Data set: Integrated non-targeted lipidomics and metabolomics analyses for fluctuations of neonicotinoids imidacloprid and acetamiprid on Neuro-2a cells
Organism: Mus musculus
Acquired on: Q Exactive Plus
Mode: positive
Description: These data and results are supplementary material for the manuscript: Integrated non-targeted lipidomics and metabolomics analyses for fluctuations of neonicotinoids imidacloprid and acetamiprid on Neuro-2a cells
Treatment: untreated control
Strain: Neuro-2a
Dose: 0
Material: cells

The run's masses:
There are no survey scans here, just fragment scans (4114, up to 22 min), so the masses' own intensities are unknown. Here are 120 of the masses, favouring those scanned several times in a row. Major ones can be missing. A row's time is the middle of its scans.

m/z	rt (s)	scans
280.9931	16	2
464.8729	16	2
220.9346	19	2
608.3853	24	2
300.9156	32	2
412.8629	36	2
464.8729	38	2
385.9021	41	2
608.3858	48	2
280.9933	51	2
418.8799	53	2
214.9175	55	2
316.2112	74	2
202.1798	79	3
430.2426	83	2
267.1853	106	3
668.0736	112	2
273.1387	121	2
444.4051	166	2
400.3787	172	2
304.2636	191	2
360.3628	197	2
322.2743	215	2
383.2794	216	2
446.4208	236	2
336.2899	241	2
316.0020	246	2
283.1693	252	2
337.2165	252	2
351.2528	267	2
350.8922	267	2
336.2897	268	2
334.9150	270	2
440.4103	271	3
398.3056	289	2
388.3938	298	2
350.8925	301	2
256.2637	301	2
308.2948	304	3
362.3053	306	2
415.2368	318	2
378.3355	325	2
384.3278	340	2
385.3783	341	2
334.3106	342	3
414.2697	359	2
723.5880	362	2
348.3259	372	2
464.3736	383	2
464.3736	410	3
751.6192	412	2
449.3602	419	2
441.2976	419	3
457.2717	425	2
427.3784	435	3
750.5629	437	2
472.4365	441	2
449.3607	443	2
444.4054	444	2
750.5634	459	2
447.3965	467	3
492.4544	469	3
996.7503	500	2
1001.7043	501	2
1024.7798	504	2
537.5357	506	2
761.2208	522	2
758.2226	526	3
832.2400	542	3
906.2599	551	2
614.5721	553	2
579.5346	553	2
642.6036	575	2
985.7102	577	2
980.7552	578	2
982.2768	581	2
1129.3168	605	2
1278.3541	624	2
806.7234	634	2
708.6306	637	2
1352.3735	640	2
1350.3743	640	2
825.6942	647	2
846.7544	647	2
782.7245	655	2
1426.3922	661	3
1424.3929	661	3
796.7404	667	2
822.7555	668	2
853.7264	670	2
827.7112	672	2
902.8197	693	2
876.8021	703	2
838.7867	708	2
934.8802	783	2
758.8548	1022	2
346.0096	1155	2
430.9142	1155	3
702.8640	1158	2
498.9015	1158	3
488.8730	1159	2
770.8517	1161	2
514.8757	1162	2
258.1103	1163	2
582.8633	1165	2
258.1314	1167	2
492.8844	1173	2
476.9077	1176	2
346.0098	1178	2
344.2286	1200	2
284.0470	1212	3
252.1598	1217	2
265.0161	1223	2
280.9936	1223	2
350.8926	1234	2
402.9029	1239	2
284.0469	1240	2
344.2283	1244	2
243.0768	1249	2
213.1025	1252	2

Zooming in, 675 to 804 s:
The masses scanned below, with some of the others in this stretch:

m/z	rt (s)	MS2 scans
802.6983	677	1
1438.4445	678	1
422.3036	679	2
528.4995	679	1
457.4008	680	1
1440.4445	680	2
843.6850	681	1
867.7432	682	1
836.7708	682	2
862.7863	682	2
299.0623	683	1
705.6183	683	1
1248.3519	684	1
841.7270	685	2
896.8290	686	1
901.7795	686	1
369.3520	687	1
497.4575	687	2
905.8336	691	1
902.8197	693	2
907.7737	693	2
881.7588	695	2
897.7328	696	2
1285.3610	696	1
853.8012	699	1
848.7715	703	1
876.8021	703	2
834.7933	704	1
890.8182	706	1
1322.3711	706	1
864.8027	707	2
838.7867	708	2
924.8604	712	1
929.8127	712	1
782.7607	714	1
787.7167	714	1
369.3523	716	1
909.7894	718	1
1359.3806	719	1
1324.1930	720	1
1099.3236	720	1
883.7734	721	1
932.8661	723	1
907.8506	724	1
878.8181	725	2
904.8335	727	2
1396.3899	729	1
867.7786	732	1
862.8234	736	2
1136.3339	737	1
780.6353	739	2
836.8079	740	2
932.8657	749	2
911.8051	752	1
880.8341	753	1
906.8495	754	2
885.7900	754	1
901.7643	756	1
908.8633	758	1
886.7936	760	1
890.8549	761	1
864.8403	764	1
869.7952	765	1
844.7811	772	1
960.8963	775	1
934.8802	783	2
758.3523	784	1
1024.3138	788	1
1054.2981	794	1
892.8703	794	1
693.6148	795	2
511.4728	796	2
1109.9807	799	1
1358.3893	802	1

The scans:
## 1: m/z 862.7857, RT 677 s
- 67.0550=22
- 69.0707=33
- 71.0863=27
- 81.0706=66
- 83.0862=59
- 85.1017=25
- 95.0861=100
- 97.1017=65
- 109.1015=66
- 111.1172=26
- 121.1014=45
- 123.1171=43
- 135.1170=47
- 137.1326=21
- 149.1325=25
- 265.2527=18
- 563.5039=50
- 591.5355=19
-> Level 3: TG 51:2 | C54H100O6 | [M+NH4]+. Only the total of carbons and double bonds is known.
Peaks: 67.0550 C5H7+; 69.0707 C5H9+; 71.0863 C5H11+; 81.0706 C6H9+; 83.0862 C6H11+; 85.1017 C6H13+; 95.0861 C7H11+; 97.1017 C7H13+; 109.1015 C8H13+; 111.1172 C8H15+; 121.1014 C9H13+; 135.1170 C10H15+; 137.1326 C10H17+; 149.1325 C11H17+; 265.2527 C18H33O+; 563.5039 C36H67O4+; 591.5355 C38H71O4+

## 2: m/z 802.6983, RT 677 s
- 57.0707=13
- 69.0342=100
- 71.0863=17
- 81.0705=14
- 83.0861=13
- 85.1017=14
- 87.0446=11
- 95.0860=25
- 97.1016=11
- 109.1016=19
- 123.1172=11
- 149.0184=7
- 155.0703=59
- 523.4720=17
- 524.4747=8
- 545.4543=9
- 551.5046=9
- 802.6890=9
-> Fragments with one fitting formula: 109.1016 C8H13+, 97.1016 C7H13+, 95.0860 C7H11+, 87.0446 C4H7O2+, 85.1017 C6H13+, 83.0861 C6H11+, 81.0705 C6H9+, 71.0863 C5H11+, 69.0342 C4H5O+, 57.0707 C4H9+.

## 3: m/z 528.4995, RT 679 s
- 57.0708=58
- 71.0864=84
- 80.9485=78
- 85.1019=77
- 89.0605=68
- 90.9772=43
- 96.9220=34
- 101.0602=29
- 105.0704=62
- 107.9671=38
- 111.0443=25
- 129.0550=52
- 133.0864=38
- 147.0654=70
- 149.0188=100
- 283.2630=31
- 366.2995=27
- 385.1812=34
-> Best ion formula, uncertain: C32H66NO4+. Another ion of the same compound would help confirm this.
Peaks: 57.0708 C4H9+; 71.0864 C5H11+; 85.1019 C6H13+; 101.0602 C5H9O2+; 105.0704 C8H9+; 111.0443 C6H7O2+; 129.0550 C6H9O3+; 147.0654 C6H11O4+; 283.2630 C18H35O2+

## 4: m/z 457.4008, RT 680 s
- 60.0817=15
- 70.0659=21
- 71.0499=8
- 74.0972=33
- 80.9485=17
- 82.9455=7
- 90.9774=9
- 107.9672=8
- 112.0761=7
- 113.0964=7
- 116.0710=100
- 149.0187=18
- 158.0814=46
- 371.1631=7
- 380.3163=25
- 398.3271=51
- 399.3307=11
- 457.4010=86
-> Fragments with one fitting formula: 116.0710 C5H10NO2+, 113.0964 C7H13O+, 112.0761 C6H10NO+, 74.0972 C4H12N+, 71.0499 C4H7O+, 70.0659 C4H8N+, 60.0817 C3H10N+. Formula candidates: C26H53N2O4+ 0.30.

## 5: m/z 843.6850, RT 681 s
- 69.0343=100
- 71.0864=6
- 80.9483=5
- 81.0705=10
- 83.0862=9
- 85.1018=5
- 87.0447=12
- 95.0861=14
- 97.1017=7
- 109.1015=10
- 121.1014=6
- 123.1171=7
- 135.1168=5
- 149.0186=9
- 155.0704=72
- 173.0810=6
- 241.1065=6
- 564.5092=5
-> Best ion formula, uncertain: C51H96KO6+.
Peaks: 69.0343 C4H5O+; 71.0864 C5H11+; 81.0705 C6H9+; 83.0862 C6H11+; 85.1018 C6H13+; 87.0447 C4H7O2+; 95.0861 C7H11+; 97.1017 C7H13+; 109.1015 C8H13+; 121.1014 C9H13+; 135.1168 C10H15+; 155.0704 C8H11O3+; 173.0810 C8H13O4+

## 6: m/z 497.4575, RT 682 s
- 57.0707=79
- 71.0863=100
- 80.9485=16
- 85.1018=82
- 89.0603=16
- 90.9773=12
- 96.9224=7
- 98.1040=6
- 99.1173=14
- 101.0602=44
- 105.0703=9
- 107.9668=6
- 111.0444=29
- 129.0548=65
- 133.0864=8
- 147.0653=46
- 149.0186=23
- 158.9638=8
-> Formula candidates: C31H61O4+ 0.74. Top candidate: [M+H]+ of C31H60O4. Assuming C31H61O4+: peaks explained: 147.0653 C6H11O4+, 129.0548 C6H9O3+, 111.0444 C6H7O2+, 105.0703 C8H9+, 101.0602 C5H9O2+, 99.1173 C7H15+, 85.1018 C6H13+, 71.0863 C5H11+, 57.0707 C4H9+.

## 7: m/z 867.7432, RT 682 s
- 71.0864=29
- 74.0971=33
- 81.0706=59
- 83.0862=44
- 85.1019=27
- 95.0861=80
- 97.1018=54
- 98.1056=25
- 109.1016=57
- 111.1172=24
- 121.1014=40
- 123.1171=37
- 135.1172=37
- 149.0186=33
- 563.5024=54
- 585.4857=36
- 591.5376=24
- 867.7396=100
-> Elutes with scan 1, and the two masses fit one molecule, C54H100O6, as [M+NH4]+ there and [M+Na]+ here. That would make the ion C54H100NaO6+.
Peaks: 71.0864 C5H11+; 81.0706 C6H9+; 83.0862 C6H11+; 85.1019 C6H13+; 95.0861 C7H11+; 97.1018 C7H13+; 109.1016 C8H13+; 111.1172 C8H15+; 121.1014 C9H13+; 135.1172 C10H15+; 563.5024 C34H68NaO4+; 585.4857 C36H66NaO4+; 591.5376 C38H71O4+; 867.7396 C54H100NaO6+ precursor

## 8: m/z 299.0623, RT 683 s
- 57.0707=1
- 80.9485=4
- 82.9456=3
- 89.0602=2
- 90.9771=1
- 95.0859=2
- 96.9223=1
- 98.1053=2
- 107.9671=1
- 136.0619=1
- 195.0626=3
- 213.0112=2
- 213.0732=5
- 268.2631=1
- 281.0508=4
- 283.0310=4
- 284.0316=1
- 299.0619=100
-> Fragments with one fitting formula: 95.0859 C7H11+, 89.0602 C4H9O2+, 57.0707 C4H9+.

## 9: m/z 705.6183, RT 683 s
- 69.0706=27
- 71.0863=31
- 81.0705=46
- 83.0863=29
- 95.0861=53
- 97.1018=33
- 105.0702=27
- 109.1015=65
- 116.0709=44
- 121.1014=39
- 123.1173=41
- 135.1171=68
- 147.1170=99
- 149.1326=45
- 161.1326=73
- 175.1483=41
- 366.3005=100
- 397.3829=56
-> Fragments with one fitting formula: 161.1326 C12H17+, 149.1326 C11H17+, 147.1170 C11H15+, 135.1171 C10H15+, 121.1014 C9H13+, 116.0709 C5H10NO2+, 109.1015 C8H13+, 105.0702 C8H9+, 97.1018 C7H13+, 95.0861 C7H11+, 83.0863 C6H11+, 81.0705 C6H9+, 71.0863 C5H11+, 69.0706 C5H9+.

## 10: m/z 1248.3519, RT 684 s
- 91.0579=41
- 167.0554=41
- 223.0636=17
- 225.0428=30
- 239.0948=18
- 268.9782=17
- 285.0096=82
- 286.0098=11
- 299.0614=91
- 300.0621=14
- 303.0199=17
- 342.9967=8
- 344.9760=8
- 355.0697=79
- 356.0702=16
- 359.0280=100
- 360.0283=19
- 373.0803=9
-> Reads as siloxane background ion.

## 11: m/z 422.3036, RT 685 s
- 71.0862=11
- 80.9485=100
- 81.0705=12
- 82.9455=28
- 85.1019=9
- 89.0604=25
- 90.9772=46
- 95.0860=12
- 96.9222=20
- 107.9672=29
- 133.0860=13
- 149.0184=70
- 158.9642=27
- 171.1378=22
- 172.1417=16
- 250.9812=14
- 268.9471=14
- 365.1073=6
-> Fragments with one fitting formula: 95.0860 C7H11+, 89.0604 C4H9O2+, 85.1019 C6H13+, 81.0705 C6H9+, 71.0862 C5H11+.

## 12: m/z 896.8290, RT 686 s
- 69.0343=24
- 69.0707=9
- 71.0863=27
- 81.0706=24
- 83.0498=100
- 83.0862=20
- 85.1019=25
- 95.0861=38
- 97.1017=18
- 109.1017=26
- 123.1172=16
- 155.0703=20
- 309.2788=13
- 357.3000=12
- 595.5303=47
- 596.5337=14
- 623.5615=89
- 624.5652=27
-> Fragments with one fitting formula: 109.1017 C8H13+, 97.1017 C7H13+, 95.0861 C7H11+, 85.1019 C6H13+, 83.0862 C6H11+, 83.0498 C5H7O+, 81.0706 C6H9+, 71.0863 C5H11+, 69.0707 C5H9+, 69.0343 C4H5O+.

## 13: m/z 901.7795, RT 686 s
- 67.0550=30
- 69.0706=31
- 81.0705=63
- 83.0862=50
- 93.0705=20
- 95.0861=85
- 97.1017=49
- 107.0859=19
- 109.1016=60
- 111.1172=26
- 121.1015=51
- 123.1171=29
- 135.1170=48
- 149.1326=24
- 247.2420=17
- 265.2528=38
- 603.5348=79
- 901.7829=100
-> Fragments with one fitting formula: 149.1326 C11H17+, 135.1170 C10H15+, 121.1015 C9H13+, 111.1172 C8H15+, 109.1016 C8H13+, 107.0859 C8H11+, 97.1017 C7H13+, 95.0861 C7H11+, 93.0705 C7H9+, 83.0862 C6H11+, 81.0705 C6H9+, 69.0706 C5H9+, 67.0550 C5H7+.

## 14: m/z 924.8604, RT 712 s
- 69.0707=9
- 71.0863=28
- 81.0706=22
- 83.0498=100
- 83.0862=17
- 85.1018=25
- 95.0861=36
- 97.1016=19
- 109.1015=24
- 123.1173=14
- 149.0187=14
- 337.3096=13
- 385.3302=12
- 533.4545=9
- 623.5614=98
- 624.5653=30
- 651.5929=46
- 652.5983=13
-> Fragments with one fitting formula: 109.1015 C8H13+, 97.1016 C7H13+, 95.0861 C7H11+, 85.1018 C6H13+, 83.0862 C6H11+, 83.0498 C5H7O+, 81.0706 C6H9+, 71.0863 C5H11+, 69.0707 C5H9+.

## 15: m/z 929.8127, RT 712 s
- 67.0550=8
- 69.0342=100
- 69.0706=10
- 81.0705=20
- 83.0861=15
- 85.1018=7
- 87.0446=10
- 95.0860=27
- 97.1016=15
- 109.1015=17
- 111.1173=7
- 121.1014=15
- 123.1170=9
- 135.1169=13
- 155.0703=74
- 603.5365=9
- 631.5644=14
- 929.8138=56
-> Fragments with one fitting formula: 135.1169 C10H15+, 121.1014 C9H13+, 111.1173 C8H15+, 109.1015 C8H13+, 97.1016 C7H13+, 95.0860 C7H11+, 87.0446 C4H7O2+, 85.1018 C6H13+, 83.0861 C6H11+, 81.0705 C6H9+, 69.0706 C5H9+, 69.0342 C4H5O+, 67.0550 C5H7+.

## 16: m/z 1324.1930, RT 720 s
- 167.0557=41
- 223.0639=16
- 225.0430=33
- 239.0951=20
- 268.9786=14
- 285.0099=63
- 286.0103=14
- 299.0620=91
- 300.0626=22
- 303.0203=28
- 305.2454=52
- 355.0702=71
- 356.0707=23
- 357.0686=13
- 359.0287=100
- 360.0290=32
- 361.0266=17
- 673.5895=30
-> Reads as siloxane background ion.

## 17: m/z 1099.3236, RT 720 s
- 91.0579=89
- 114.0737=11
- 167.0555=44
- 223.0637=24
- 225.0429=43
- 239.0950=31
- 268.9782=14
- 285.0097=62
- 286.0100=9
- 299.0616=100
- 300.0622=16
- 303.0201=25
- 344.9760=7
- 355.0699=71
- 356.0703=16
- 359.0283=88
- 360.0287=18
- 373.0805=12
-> Reads as siloxane background ion.

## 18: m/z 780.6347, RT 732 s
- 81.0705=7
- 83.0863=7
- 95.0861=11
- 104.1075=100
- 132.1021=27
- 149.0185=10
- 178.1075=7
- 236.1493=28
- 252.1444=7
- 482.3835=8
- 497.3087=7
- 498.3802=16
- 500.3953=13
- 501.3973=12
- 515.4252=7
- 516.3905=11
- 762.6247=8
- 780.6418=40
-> Ion C46H86NO8+, likely [M+H]+ of C46H85NO8; structure open.
Peaks: 81.0705 C6H9+; 83.0863 C6H11+; 95.0861 C7H11+; 104.1075 C5H14NO+; 132.1021 C6H14NO2+; 178.1075 C7H16NO4+; 236.1493 C10H22NO5+; 252.1444 C10H22NO6+; 498.3802 C28H52NO6+; 500.3953 C28H54NO6+; 516.3905 C28H54NO7+; 762.6247 C46H84NO7+ loss of H2O; 780.6418 C46H86NO8+ precursor

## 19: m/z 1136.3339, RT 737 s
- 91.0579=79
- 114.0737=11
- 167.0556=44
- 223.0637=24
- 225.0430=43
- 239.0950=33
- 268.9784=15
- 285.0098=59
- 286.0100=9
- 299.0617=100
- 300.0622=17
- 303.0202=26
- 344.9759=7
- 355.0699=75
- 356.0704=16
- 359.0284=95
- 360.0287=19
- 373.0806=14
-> Reads as siloxane background ion.

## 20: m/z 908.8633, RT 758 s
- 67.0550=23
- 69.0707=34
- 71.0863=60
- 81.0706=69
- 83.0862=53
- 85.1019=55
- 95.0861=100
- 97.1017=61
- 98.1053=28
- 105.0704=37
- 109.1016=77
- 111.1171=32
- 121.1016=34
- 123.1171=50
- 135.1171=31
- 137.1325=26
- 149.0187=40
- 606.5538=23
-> Ion C57H114NO6+, likely [M+NH4]+ of C57H110O6; structure open.
Peaks: 67.0550 C5H7+; 69.0707 C5H9+; 71.0863 C5H11+; 81.0706 C6H9+; 83.0862 C6H11+; 85.1019 C6H13+; 95.0861 C7H11+; 97.1017 C7H13+; 105.0704 C8H9+; 109.1016 C8H13+; 111.1171 C8H15+; 121.1016 C9H13+; 135.1171 C10H15+; 137.1325 C10H17+

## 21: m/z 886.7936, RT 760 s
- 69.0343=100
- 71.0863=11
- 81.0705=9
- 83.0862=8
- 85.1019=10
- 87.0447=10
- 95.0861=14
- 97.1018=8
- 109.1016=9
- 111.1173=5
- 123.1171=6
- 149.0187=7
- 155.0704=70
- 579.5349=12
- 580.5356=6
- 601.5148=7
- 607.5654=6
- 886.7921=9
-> Fragments with one fitting formula: 111.1173 C8H15+, 109.1016 C8H13+, 97.1018 C7H13+, 95.0861 C7H11+, 87.0447 C4H7O2+, 85.1019 C6H13+, 83.0862 C6H11+, 81.0705 C6H9+, 71.0863 C5H11+, 69.0343 C4H5O+.

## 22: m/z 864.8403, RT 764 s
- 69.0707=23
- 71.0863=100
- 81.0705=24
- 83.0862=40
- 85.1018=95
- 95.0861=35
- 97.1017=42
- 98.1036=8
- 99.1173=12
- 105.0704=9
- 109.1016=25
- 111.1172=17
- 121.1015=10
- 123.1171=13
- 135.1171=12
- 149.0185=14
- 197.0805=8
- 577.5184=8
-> Fragments with one fitting formula: 135.1171 C10H15+, 121.1015 C9H13+, 111.1172 C8H15+, 109.1016 C8H13+, 105.0704 C8H9+, 99.1173 C7H15+, 97.1017 C7H13+, 95.0861 C7H11+, 85.1018 C6H13+, 83.0862 C6H11+, 81.0705 C6H9+, 71.0863 C5H11+, 69.0707 C5H9+.

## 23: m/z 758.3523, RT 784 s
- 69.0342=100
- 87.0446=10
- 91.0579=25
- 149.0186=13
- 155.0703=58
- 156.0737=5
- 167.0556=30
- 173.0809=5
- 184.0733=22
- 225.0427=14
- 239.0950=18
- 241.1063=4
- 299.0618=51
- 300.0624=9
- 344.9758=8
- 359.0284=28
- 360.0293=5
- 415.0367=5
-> Fragments with one fitting formula: 87.0446 C4H7O2+, 69.0342 C4H5O+.

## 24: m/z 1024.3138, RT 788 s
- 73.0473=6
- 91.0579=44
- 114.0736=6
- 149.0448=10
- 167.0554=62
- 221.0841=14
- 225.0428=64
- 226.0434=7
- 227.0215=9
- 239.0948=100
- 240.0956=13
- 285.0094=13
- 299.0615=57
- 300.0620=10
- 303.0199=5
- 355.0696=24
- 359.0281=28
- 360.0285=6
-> Reads as siloxane background ion.

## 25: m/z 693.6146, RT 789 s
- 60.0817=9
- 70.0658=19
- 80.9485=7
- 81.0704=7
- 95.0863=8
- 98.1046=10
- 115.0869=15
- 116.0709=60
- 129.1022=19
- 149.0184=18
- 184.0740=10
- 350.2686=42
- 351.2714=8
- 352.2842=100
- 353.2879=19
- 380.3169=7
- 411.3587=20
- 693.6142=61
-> Fragments with one fitting formula: 116.0709 C5H10NO2+, 115.0869 C5H11N2O+, 95.0863 C7H11+, 81.0704 C6H9+, 70.0658 C4H8N+, 60.0817 C3H10N+.

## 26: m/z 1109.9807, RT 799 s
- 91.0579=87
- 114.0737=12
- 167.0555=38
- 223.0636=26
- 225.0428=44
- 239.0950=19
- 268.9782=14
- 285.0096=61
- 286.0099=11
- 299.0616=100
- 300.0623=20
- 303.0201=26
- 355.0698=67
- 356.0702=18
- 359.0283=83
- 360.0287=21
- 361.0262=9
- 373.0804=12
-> Reads as siloxane background ion.

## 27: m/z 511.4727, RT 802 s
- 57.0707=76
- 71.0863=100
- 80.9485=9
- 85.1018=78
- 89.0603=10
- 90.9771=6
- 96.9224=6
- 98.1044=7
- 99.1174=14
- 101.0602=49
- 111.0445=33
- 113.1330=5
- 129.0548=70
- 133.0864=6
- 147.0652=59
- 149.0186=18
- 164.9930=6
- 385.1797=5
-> Composition C32H63O4+; not identified further. This scan alone may not settle the call.
Peaks: 57.0707 C4H9+; 71.0863 C5H11+; 85.1018 C6H13+; 99.1174 C7H15+; 101.0602 C5H9O2+; 111.0445 C6H7O2+; 113.1330 C8H17+; 129.0548 C6H9O3+; 147.0652 C6H11O4+

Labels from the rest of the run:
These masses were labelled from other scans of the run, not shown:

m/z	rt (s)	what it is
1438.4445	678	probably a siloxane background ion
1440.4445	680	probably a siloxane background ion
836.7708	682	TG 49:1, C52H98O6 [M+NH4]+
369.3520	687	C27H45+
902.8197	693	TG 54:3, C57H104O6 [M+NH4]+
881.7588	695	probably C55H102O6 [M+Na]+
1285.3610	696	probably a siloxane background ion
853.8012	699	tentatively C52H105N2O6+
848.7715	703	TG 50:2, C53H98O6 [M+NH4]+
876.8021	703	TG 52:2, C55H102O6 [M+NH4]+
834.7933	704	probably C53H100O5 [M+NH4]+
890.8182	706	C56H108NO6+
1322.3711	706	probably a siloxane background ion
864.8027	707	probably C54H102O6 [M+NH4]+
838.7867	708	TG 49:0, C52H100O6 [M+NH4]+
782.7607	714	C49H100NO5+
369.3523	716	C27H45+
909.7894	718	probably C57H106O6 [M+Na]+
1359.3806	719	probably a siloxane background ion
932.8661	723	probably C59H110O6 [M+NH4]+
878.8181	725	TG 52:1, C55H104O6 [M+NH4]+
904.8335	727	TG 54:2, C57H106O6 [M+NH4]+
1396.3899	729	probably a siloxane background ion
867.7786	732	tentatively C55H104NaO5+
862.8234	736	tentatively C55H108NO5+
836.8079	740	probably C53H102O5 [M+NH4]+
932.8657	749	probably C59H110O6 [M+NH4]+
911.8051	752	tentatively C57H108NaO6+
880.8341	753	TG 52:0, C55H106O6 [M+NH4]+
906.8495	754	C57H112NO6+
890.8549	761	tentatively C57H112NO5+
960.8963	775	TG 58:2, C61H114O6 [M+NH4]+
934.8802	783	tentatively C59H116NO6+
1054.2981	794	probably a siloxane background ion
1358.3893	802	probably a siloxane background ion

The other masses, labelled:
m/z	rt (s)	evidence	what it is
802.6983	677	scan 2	no label
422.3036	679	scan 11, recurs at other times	no label (perhaps background, or a peak's tail)
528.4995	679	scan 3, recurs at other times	tentatively C32H66NO4+ (perhaps background, or a peak's tail)
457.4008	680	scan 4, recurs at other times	no label (perhaps background, or a peak's tail)
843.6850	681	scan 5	tentatively C51H96KO6+
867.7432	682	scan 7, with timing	probably [M+Na]+ of the molecule that gives 862.7863 (TG 51:2)
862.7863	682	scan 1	TG 51:2, C54H100O6 [M+NH4]+
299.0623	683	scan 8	no label
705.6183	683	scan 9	no label
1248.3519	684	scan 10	probably a siloxane background ion
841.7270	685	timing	probably [M+Na]+ of the molecule that gives 836.7708 (TG 49:1)
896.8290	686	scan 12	no label
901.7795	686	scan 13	no label
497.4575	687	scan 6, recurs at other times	no label (perhaps background, or a peak's tail)
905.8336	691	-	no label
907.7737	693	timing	probably [M+Na]+ of the molecule that gives 902.8197 (TG 54:3)
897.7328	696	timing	probably [M+K]+ of the molecule that gives 881.7588 (C55H102O6)
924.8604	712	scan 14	no label
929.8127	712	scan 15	no label
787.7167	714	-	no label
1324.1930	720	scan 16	probably a siloxane background ion
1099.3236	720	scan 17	probably a siloxane background ion
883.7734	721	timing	probably [M+Na]+ of the molecule that gives 878.8181 (TG 52:1)
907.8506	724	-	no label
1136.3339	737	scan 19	probably a siloxane background ion
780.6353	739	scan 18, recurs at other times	probably C46H85NO8 [M+H]+ (perhaps background, or a peak's tail)
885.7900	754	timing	probably [M+Na]+ of the molecule that gives 880.8341 (TG 52:0)
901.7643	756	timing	probably [M+K]+ of the molecule that gives 880.8341 (TG 52:0)
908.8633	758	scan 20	probably C57H110O6 [M+NH4]+
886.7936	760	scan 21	no label
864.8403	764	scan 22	no label
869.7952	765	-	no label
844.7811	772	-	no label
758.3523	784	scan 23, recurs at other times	no label (perhaps background, or a peak's tail)
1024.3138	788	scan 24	probably a siloxane background ion
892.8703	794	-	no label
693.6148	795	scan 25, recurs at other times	no label (perhaps background, or a peak's tail)
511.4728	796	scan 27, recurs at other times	probably C32H63O4+ (perhaps background, or a peak's tail)
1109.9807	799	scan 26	probably a siloxane background ion

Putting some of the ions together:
- At 682 s, 2 masses probably come from one molecule, TG 49:1 (C52H98O6): 836.7708 [M+NH4]+ and 841.7270 [M+Na]+.
- At 682 s, 2 masses probably come from one molecule, TG 51:2 (C54H100O6): 862.7863 [M+NH4]+ and 867.7432 [M+Na]+.
- At 693 s, 2 masses probably come from one molecule, TG 54:3 (C57H104O6): 902.8197 [M+NH4]+ and 907.7737 [M+Na]+.
- At 695 s, 2 masses probably come from one molecule, C55H102O6: 881.7588 [M+Na]+ and 897.7328 [M+K]+.
- At 725 s, 2 masses probably come from one molecule, TG 52:1 (C55H104O6): 878.8181 [M+NH4]+ and 883.7734 [M+Na]+.
- At 753 s, 3 masses probably come from one molecule, TG 52:0 (C55H106O6): 880.8341 [M+NH4]+, 885.7900 [M+Na]+ and 901.7643 [M+K]+.